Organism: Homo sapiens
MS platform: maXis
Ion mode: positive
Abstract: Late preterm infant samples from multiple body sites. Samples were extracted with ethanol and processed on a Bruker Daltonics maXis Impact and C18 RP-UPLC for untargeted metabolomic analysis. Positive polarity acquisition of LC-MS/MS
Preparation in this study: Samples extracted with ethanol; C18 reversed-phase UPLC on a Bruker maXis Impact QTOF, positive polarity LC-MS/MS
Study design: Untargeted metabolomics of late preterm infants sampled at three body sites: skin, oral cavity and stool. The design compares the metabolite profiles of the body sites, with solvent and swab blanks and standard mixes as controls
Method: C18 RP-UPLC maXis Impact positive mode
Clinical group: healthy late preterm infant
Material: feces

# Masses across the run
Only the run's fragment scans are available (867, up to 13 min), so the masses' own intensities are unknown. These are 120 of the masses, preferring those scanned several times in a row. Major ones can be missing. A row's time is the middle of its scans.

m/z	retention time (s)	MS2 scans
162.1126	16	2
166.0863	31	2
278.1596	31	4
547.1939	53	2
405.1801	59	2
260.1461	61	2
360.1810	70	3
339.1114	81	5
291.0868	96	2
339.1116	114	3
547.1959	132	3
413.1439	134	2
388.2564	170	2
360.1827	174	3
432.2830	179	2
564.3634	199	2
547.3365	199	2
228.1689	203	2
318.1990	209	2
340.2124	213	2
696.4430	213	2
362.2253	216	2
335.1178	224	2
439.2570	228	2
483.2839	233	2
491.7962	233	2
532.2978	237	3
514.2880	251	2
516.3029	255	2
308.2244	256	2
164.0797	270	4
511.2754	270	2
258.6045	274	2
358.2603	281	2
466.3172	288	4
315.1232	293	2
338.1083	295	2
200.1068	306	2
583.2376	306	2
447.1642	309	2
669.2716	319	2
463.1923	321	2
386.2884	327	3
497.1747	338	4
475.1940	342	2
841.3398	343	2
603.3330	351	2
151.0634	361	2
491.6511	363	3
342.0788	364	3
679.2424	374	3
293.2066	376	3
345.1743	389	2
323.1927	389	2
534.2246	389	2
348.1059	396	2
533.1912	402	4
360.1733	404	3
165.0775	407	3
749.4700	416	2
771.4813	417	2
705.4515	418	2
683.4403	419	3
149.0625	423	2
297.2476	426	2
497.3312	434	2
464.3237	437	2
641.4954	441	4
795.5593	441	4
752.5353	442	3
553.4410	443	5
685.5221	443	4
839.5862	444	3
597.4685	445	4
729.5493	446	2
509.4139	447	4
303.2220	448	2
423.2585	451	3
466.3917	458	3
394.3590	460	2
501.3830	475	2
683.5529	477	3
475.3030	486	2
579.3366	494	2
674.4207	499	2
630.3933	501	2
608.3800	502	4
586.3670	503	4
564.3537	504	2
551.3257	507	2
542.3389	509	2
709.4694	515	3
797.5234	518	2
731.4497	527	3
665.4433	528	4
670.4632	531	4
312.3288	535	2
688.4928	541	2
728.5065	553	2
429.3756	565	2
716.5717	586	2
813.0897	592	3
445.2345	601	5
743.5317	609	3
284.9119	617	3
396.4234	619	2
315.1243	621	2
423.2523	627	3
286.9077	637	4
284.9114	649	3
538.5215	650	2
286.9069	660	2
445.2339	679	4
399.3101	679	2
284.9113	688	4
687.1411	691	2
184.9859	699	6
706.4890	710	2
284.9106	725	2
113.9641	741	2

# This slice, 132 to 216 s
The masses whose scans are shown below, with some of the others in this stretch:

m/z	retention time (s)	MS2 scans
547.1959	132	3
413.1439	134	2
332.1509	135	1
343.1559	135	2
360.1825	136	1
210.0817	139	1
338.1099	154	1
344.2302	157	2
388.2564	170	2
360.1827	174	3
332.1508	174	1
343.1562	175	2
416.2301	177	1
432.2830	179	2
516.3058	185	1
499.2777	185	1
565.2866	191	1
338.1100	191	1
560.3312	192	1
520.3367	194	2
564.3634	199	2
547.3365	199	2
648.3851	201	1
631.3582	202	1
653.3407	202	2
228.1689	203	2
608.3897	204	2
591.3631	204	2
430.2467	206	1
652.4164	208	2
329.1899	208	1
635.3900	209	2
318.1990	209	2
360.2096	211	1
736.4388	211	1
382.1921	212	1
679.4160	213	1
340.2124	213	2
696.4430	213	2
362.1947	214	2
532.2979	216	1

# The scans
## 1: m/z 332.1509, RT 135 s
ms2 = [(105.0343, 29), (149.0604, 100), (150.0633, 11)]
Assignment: [M+NH4]+ of C18H18O5: Diethylene glycol dibenzoate, O=C(OCCOCCOC(=O)c1ccccc1)c1ccccc1. Class: Benzene and substituted derivatives.
Ranked candidates for C18H18O5 [M+NH4]+:
Diethylene glycol dibenzoate, O=C(OCCOCCOC(=O)c1ccccc1)c1ccccc1, p=97%
something else, p=3%
Fragment ions:
m/z 105.0343 C7H5O+ benzoyl
m/z 149.0604 C9H9O2+ (*CCOC(=O)c1ccccc1)

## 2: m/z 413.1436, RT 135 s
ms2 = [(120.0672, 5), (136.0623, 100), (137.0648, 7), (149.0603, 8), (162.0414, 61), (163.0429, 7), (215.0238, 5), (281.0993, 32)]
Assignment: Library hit: N6-Threonylcarbamoyladenosine; C15H20N6O8; [M+H]+; CC(O)C(NC(=O)Nc1ncnc2c1ncn2C1OC(CO)C(O)C1O)C(=O)O.
Fragment ions:
m/z 120.0672 C4H10NO3+ (*NC(C(=O)O)C(C)O)

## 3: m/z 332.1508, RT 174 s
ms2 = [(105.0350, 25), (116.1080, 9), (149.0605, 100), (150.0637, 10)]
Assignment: [M+NH4]+ of C18H18O5: Diethylene glycol dibenzoate, O=C(OCCOCCOC(=O)c1ccccc1)c1ccccc1.
Ranked candidates for C18H18O5 [M+NH4]+:
Diethylene glycol dibenzoate, O=C(OCCOCCOC(=O)c1ccccc1)c1ccccc1, p=97%
something else, p=3%
Fragment ions:
m/z 105.0350 C7H5O+ benzoyl
m/z 149.0605 C9H9O2+ (*CCOC(=O)c1ccccc1)

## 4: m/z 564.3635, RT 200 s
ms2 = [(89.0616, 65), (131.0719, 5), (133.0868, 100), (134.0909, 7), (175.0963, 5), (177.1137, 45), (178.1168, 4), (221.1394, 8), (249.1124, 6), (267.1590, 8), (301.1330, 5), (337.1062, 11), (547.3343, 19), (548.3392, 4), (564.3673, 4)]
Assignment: Formula C24H50O13, ion [M+NH4]+. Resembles dodecaethylene glycol (OCCOCCOCCOCCOCCOCCOCCOCCOCCOCCOCCOCCO) but not peak for peak; possibly an isomer.
Fragment ions:
m/z 89.0616 C4H9O2+
m/z 131.0719 C6H11O3+
m/z 133.0868 C6H13O3+
m/z 175.0963 C8H15O4+
m/z 177.1137 C8H17O4+
m/z 221.1394 C10H21O5+
m/z 547.3343 C24H51O13+ (NH3 lost)
m/z 564.3673 C24H54NO13+ precursor

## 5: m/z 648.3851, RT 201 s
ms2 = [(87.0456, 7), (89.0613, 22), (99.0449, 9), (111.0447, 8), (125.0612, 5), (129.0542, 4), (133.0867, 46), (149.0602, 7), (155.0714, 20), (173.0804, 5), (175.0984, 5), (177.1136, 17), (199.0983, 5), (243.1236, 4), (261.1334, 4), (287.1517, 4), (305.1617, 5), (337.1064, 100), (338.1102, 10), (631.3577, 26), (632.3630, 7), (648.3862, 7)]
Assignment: Ion C28H58NO15+, likely [M+NH4]+ of C28H54O15; structure open.
Ranked candidates for C28H54O15 [M+NH4]+:
O=C(O)CCCCC(=O)OCCOCCOCCOCCOCCOCCOCCOCCOCCOCCOCCO, p=4%
OCCOCCOCCOCCOCCOCCOC1COC2C(OCCOCCOCCOCCOCCO)COC12 (in silico), p=3%
O=C(CCCCC(=O)OCCOCCOCCOCCOCCOCCO)OCCOCCOCCOCCOCCO (in silico), p=3%
something else, p=90%
Fragment ions:
m/z 87.0456 C4H7O2+
m/z 89.0613 C4H9O2+
m/z 99.0449 C5H7O2+
m/z 111.0447 C6H7O2+
m/z 125.0612 C7H9O2+
m/z 129.0542 C6H9O3+
m/z 133.0867 C6H13O3+
m/z 149.0602 C9H9O2+
m/z 155.0714 C8H11O3+
m/z 173.0804 C8H13O4+
m/z 175.0984 C8H15O4+
m/z 177.1136 C8H17O4+
m/z 199.0983 C10H15O4+
m/z 243.1236 C12H19O5+
m/z 261.1334 C12H21O6+
m/z 287.1517 C14H23O6+
m/z 305.1617 C14H25O7+
m/z 631.3577 C28H55O15+ (NH3 lost)
m/z 648.3862 C28H58NO15+ precursor

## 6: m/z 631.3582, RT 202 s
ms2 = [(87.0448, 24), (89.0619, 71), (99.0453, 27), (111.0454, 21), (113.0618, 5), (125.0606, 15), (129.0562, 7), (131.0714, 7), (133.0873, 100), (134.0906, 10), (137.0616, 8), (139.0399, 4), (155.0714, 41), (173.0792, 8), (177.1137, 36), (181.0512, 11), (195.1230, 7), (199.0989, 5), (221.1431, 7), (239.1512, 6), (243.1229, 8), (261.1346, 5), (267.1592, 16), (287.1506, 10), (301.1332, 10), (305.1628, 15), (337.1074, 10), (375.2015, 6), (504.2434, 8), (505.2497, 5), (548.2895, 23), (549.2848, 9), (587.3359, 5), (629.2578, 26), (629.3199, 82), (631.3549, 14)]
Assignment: Appears at about the same time as scan 5, and together they fit one molecule, C28H54O15, as [M+NH4]+ there and [M+H]+ here. The ion is then C28H55O15+.
Ranked candidates for C28H54O15 [M+H]+:
OCCOCCOCCOCCOCCOCCOC1COC2C(OCCOCCOCCOCCOCCO)COC12 (in silico), p=5%
O=C(O)CCCCC(=O)OCCOCCOCCOCCOCCOCCOCCOCCOCCOCCOCCO, p=4%
O=C(CCCCC(=O)OCCOCCOCCOCCOCCOCCO)OCCOCCOCCOCCOCCO (in silico), p=3%
something else, p=88%
Fragment ions:
m/z 87.0448 C4H7O2+
m/z 89.0619 C4H9O2+
m/z 99.0453 C5H7O2+
m/z 111.0454 C6H7O2+
m/z 113.0618 C6H9O2+
m/z 125.0606 C7H9O2+
m/z 129.0562 C6H9O3+
m/z 131.0714 C6H11O3+
m/z 133.0873 C6H13O3+
m/z 137.0616 C8H9O2+
m/z 139.0399 C7H7O3+
m/z 155.0714 C8H11O3+
m/z 177.1137 C8H17O4+
m/z 181.0512 C9H9O4+
m/z 195.1230 C8H19O5+
m/z 199.0989 C10H15O4+
m/z 239.1512 C10H23O6+
m/z 243.1229 C12H19O5+
m/z 261.1346 C12H21O6+
m/z 267.1592 C15H23O4+
m/z 287.1506 C14H23O6+
m/z 305.1628 C14H25O7+
m/z 337.1074 C20H17O5+
m/z 505.2497 C20H41O14+
m/z 587.3359 C26H51O14+ (C2H4O lost)
m/z 631.3549 C28H55O15+ precursor

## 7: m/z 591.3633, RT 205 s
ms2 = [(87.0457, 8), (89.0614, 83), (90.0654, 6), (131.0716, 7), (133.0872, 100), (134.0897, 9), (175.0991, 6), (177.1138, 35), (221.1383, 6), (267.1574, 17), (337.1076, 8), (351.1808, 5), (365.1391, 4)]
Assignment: C26H54O14, [M+H]+: HO-PEG13-OH or an isomer (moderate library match). OCCOCCOCCOCCOCCOCCOCCOCCOCCOCCOCCOCCOCCO.
Fragment ions:
m/z 87.0457 C4H7O2+
m/z 89.0614 C4H9O2+
m/z 131.0716 C6H11O3+
m/z 133.0872 C6H13O3+
m/z 175.0991 C8H15O4+
m/z 177.1138 C8H17O4+
m/z 221.1383 C10H21O5+

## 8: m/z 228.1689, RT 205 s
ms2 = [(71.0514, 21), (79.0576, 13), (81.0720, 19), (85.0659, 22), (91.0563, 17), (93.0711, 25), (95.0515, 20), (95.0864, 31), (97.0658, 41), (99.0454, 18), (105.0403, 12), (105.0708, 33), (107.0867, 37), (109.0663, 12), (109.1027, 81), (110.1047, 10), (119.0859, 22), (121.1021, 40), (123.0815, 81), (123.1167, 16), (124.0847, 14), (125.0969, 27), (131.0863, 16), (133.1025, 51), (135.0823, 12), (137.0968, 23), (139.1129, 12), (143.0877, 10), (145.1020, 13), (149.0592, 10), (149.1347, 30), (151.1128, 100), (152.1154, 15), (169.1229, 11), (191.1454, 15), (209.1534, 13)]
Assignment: Ion C13H23O3+, likely [M+H]+ of C13H22O3; structure open. The selected precursor is its M+1 isotope peak.

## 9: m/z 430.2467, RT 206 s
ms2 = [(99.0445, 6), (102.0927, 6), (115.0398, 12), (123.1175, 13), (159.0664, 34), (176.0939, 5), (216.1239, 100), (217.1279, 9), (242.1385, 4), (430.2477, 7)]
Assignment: Likely COC(=O)CCC(=O)OCCN1C(C)(C)CC(OC(=O)CCC(=O)OC)CC1(C)C (C21H35NO8, [M+H]+).
Ranked candidates for C21H35NO8 [M+H]+:
COC(=O)CCC(=O)OCCN1C(C)(C)CC(OC(=O)CCC(=O)OC)CC1(C)C, p=78%
something else, p=22%
Fragment ions:
m/z 99.0445 C5H7O2+
m/z 102.0927 C5H12NO+
m/z 115.0398 C5H7O3+ (*C(=O)CCC(=O)OC)
m/z 123.1175 C9H15+
m/z 159.0664 C7H11O4+ (*CCOC(=O)CCC(=O)OC)
m/z 176.0939 C7H14NO4+
m/z 216.1239 C10H18NO4+
m/z 242.1385 C12H20NO4+
m/z 430.2477 C21H36NO8+ precursor

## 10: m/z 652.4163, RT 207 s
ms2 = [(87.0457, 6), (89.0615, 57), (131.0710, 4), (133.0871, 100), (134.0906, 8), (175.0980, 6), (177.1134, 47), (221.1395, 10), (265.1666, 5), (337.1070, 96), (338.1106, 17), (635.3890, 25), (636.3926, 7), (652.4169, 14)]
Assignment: Tentatively HO-PEG14-OH, OCCOCCOCCOCCOCCOCCOCCOCCOCCOCCOCCOCCOCCOCCO (C28H58O15, [M+NH4]+).
Ranked candidates for C28H58O15 [M+NH4]+:
HO-PEG14-OH, OCCOCCOCCOCCOCCOCCOCCOCCOCCOCCOCCOCCOCCOCCO, p=60%
something else, p=40%
Fragment ions:
m/z 87.0457 C4H7O2+
m/z 89.0615 C4H9O2+
m/z 131.0710 C6H11O3+
m/z 133.0871 C6H13O3+
m/z 175.0980 C8H15O4+
m/z 177.1134 C8H17O4+
m/z 221.1395 C10H21O5+
m/z 265.1666 C12H25O6+
m/z 635.3890 C28H59O15+ (NH3 lost)
m/z 652.4169 C28H62NO15+ precursor

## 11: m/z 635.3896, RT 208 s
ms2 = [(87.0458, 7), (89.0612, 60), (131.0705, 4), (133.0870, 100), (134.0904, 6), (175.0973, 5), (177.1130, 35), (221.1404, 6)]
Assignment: Comes out with scan 10, and the two masses fit one molecule, C28H58O15, as [M+NH4]+ there and [M+H]+ here. Likely HO-PEG14-OH, OCCOCCOCCOCCOCCOCCOCCOCCOCCOCCOCCOCCOCCOCCO (C28H58O15, [M+H]+).
Ranked candidates for C28H58O15 [M+H]+:
HO-PEG14-OH, OCCOCCOCCOCCOCCOCCOCCOCCOCCOCCOCCOCCOCCOCCO, p=81%
something else, p=19%
Fragment ions:
m/z 87.0458 C4H7O2+
m/z 89.0612 C4H9O2+ (*CCOCCO)
m/z 131.0705 C6H11O3+
m/z 133.0870 C6H13O3+ (*CCOCCOCCO)
m/z 175.0973 C8H15O4+
m/z 177.1130 C8H17O4+ (*CCOCCOCCOCCO)
m/z 221.1404 C10H21O5+ (*CCOCCOCCOCCOCCO)

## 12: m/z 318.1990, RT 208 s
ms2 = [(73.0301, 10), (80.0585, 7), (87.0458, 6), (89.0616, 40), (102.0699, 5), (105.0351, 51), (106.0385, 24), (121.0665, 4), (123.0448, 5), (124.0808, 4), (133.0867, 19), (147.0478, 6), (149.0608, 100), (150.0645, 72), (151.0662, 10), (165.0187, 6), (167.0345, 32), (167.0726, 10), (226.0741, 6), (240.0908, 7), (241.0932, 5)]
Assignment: Low-mass fragments fit 89.0616 C4H9O2+, 87.0458 C4H7O2+, 73.0301 C3H5O2+. Possible markers: 89.0616 (polyethylene glycol unit). No confident formula. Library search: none.

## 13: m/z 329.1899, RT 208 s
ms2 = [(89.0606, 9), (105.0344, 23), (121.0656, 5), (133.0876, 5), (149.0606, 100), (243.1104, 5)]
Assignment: Low-mass fragments fit 89.0606 C4H9O2+. Ranked ion formulas (unconfirmed): C16H29N2O3S+ 0.23. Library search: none.

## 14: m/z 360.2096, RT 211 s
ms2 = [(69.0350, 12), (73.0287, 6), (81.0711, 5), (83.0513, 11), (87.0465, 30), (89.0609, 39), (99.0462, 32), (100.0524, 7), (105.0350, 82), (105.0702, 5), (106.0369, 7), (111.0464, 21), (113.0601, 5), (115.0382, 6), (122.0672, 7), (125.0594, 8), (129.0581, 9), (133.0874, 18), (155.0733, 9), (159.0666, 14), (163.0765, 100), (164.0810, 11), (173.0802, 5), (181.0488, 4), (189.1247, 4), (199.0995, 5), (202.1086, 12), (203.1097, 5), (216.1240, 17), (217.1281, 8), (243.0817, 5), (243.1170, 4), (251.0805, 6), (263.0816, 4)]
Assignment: Low-mass fragments fit 111.0464 C6H7O2+, 99.0462 C5H7O2+, 89.0609 C4H9O2+, 83.0513 C5H7O+, 81.0711 C6H9+, 73.0287 C3H5O2+. Possible markers: 89.0609 (polyethylene glycol unit). No confident formula. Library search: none.

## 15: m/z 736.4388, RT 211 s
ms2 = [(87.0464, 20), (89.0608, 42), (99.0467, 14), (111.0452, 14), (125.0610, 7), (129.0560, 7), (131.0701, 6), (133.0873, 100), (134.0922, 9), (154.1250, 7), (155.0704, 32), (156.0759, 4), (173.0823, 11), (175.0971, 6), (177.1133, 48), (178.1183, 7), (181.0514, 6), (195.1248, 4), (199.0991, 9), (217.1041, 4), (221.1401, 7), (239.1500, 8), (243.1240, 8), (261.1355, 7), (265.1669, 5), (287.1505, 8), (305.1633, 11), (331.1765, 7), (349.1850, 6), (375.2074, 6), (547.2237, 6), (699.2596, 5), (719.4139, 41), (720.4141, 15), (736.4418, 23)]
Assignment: Best ion formula, uncertain: C32H66NO17+.
Fragment ions:
m/z 89.0608 C4H9O2+
m/z 111.0452 C6H7O2+
m/z 125.0610 C7H9O2+
m/z 129.0560 C6H9O3+
m/z 131.0701 C6H11O3+
m/z 133.0873 C6H13O3+
m/z 154.1250 C9H16NO+
m/z 155.0704 C8H11O3+
m/z 173.0823 C8H13O4+
m/z 175.0971 C8H15O4+
m/z 177.1133 C8H17O4+
m/z 181.0514 C9H9O4+
m/z 195.1248 C8H19O5+
m/z 199.0991 C10H15O4+
m/z 217.1041 C17H13+
m/z 221.1401 C10H21O5+
m/z 239.1500 C10H23O6+
m/z 243.1240 C12H19O5+
m/z 261.1355 C12H21O6+
m/z 265.1669 C12H25O6+
m/z 287.1505 C14H23O6+
m/z 331.1765 C16H27O7+
m/z 719.4139 C32H63O17+ (NH3 lost)
m/z 736.4418 C32H66NO17+ precursor

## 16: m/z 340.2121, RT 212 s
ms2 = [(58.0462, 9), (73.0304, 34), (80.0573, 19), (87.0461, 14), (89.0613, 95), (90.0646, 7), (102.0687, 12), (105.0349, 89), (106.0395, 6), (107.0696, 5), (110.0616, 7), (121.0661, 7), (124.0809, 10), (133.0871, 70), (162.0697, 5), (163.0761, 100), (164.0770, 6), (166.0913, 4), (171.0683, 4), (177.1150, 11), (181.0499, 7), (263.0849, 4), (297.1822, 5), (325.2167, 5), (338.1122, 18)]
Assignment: Ranked ion formulas (unconfirmed): C18H30NO5+ 0.55. If C18H30NO5+: fragment formulas: 181.0499 C9H9O4+, 163.0761 C10H11O2+, 121.0661 C8H9O+, 110.0616 C6H8NO+, 107.0696 C4H11O3+, 105.0349 C7H5O+, 87.0461 C4H7O2+, 73.0304 C3H5O2+. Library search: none.

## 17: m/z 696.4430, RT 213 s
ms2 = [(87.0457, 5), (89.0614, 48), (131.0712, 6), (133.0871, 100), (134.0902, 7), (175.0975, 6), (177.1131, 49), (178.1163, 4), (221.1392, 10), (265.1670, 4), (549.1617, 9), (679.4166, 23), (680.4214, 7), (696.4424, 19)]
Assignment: Likely HO-PEG15-OH, OCCOCCOCCOCCOCCOCCOCCOCCOCCOCCOCCOCCOCCOCCOCCO (C30H62O16, [M+NH4]+). This scan alone may not settle the call.
Ranked candidates for C30H62O16 [M+NH4]+:
HO-PEG15-OH, OCCOCCOCCOCCOCCOCCOCCOCCOCCOCCOCCOCCOCCOCCOCCO, p=73%
something else, p=27%
Fragment ions:
m/z 87.0457 C4H7O2+
m/z 89.0614 C4H9O2+ (*CCOCCO)
m/z 131.0712 C6H11O3+
m/z 133.0871 C6H13O3+ (*CCOCCOCCO)
m/z 175.0975 C8H15O4+
m/z 177.1131 C8H17O4+ (*CCOCCOCCOCCO)
m/z 221.1392 C10H21O5+ (*CCOCCOCCOCCOCCO)
m/z 265.1670 C12H25O6+ (*CCOCCOCCOCCOCCOCCO)
m/z 679.4166 C30H63O16+ (NH3 lost)
m/z 696.4424 C30H66NO16+ precursor

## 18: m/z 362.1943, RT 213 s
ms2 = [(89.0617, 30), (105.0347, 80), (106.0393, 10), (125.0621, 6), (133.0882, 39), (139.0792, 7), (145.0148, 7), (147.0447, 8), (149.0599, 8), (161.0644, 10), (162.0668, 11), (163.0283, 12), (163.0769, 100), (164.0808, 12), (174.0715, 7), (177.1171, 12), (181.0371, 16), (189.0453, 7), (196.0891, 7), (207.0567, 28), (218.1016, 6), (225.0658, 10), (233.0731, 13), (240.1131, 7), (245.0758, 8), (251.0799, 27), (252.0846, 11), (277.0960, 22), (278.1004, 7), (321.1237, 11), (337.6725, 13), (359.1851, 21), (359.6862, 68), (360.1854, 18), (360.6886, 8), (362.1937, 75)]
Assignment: Best ion formula, uncertain: C20H28NO5+. This ion alone may not settle the call.
Fragment ions:
m/z 105.0347 C7H5O+
m/z 125.0621 C7H9O2+
m/z 145.0148 C5H5O5+
m/z 147.0447 C9H7O2+
m/z 149.0599 C9H9O2+
m/z 163.0769 C10H11O2+
m/z 218.1016 C9H16NO5+
m/z 362.1937 C20H28NO5+ precursor

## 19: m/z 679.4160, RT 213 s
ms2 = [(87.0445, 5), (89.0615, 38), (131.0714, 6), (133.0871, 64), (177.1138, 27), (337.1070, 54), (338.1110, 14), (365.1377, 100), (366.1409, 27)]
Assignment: Appears at about the same time as scan 17, and together they fit one molecule, C30H62O16, as [M+NH4]+ there and [M+H]+ here. So this ion is probably C30H63O16+.

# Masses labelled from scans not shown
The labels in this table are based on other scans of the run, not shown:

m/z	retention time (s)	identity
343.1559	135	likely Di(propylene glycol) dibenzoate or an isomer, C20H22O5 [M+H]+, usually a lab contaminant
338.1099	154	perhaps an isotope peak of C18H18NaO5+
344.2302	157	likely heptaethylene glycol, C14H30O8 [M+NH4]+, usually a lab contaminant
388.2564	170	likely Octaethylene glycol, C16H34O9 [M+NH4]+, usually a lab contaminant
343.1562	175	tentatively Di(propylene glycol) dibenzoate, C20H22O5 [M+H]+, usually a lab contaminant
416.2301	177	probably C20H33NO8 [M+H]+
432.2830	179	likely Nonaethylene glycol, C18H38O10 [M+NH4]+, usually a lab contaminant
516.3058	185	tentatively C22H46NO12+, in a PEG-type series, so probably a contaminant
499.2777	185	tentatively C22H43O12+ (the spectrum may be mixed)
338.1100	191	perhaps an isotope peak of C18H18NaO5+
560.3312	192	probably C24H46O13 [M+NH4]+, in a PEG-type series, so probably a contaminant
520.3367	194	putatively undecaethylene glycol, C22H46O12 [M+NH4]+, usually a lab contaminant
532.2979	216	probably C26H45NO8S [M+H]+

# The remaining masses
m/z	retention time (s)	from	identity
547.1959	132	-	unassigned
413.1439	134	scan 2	putatively N6-Threonylcarbamoyladenosine, C15H20N6O8 [M+H]+
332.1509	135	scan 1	Diethylene glycol dibenzoate, C18H18O5 [M+NH4]+, usually a lab contaminant
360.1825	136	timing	probably [M+NH4]+ of the molecule that gives 343.1559 (likely Di(propylene glycol) dibenzoate or an isomer), usually a lab contaminant
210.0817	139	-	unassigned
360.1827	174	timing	probably [M+NH4]+ of the molecule that gives 343.1562 (tentatively Di(propylene glycol) dibenzoate), usually a lab contaminant
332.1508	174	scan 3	Diethylene glycol dibenzoate, C18H18O5 [M+NH4]+, usually a lab contaminant
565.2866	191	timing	probably [M+Na]+ of the molecule that gives 560.3312 (C24H46O13), in a PEG-type series, so probably a contaminant
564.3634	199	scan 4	tentatively dodecaethylene glycol or an isomer, C24H50O13 [M+NH4]+, usually a lab contaminant
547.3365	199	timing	probably [M+H]+ of the molecule that gives 564.3634 (tentatively dodecaethylene glycol or an isomer), usually a lab contaminant
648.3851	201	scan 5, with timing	probably [M+NH4]+ of the molecule that gives 631.3582 (C28H54O15)
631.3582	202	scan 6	probably C28H54O15 [M+H]+
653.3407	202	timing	probably [M+Na]+ of the molecule that gives 631.3582 (C28H54O15)
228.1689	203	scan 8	perhaps an isotope peak of C13H23O3+
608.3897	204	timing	probably [M+NH4]+ of the molecule that gives 591.3631 (tentatively HO-PEG13-OH or an isomer), usually a lab contaminant
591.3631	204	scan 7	tentatively HO-PEG13-OH or an isomer, C26H54O14 [M+H]+, usually a lab contaminant
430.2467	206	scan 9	likely COC(=O)CCC(=O)OCCN1C(C)(C)CC(OC(=O)CCC(=O)OC)CC1(C)C, C21H35NO8 [M+H]+, usually a lab contaminant
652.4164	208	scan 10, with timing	probably [M+NH4]+ of the molecule that gives 635.3900 (likely HO-PEG14-OH), usually a lab contaminant
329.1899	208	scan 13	unassigned
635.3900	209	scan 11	likely HO-PEG14-OH, C28H58O15 [M+H]+, usually a lab contaminant
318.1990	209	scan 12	unassigned
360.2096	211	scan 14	unassigned
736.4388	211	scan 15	tentatively C32H66NO17+, in a PEG-type series, so probably a contaminant
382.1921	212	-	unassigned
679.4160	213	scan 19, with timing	probably [M+H]+ of the molecule that gives 696.4430 (likely HO-PEG15-OH), usually a lab contaminant
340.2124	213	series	likely a PEG-type polymer or detergent, one of a series 44.026 Da apart in neutral mass
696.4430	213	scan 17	likely HO-PEG15-OH, C30H62O16 [M+NH4]+, usually a lab contaminant
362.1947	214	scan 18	tentatively C20H28NO5+

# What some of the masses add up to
- At 135 s, 2 masses probably come from one molecule, likely Di(propylene glycol) dibenzoate or an isomer (C20H22O5), usually a lab contaminant: 343.1559 [M+H]+ and 360.1825 [M+NH4]+.
- At 175 s, 2 masses probably come from one molecule, tentatively Di(propylene glycol) dibenzoate (C20H22O5), usually a lab contaminant: 343.1562 [M+H]+ and 360.1827 [M+NH4]+.
- At 192 s, 2 masses probably come from one molecule, C24H46O13, in a PEG-type series, so probably a contaminant: 560.3312 [M+NH4]+ and 565.2866 [M+Na]+.
- At 199 s, 2 masses probably come from one molecule, tentatively dodecaethylene glycol or an isomer (C24H50O13), usually a lab contaminant: 564.3634 [M+NH4]+ and 547.3365 [M+H]+.
- At 202 s, 3 masses probably come from one molecule, C28H54O15: 631.3582 [M+H]+, 653.3407 [M+Na]+ and 648.3851 [M+NH4]+.
- At 204 s, 2 masses probably come from one molecule, tentatively HO-PEG13-OH or an isomer (C26H54O14), usually a lab contaminant: 591.3631 [M+H]+ and 608.3897 [M+NH4]+.
- At 209 s, 2 masses probably come from one molecule, likely HO-PEG14-OH (C28H58O15), usually a lab contaminant: 635.3900 [M+H]+ and 652.4164 [M+NH4]+.
- At 213 s, 2 masses probably come from one molecule, likely HO-PEG15-OH (C30H62O16), usually a lab contaminant: 696.4430 [M+NH4]+ and 679.4160 [M+H]+.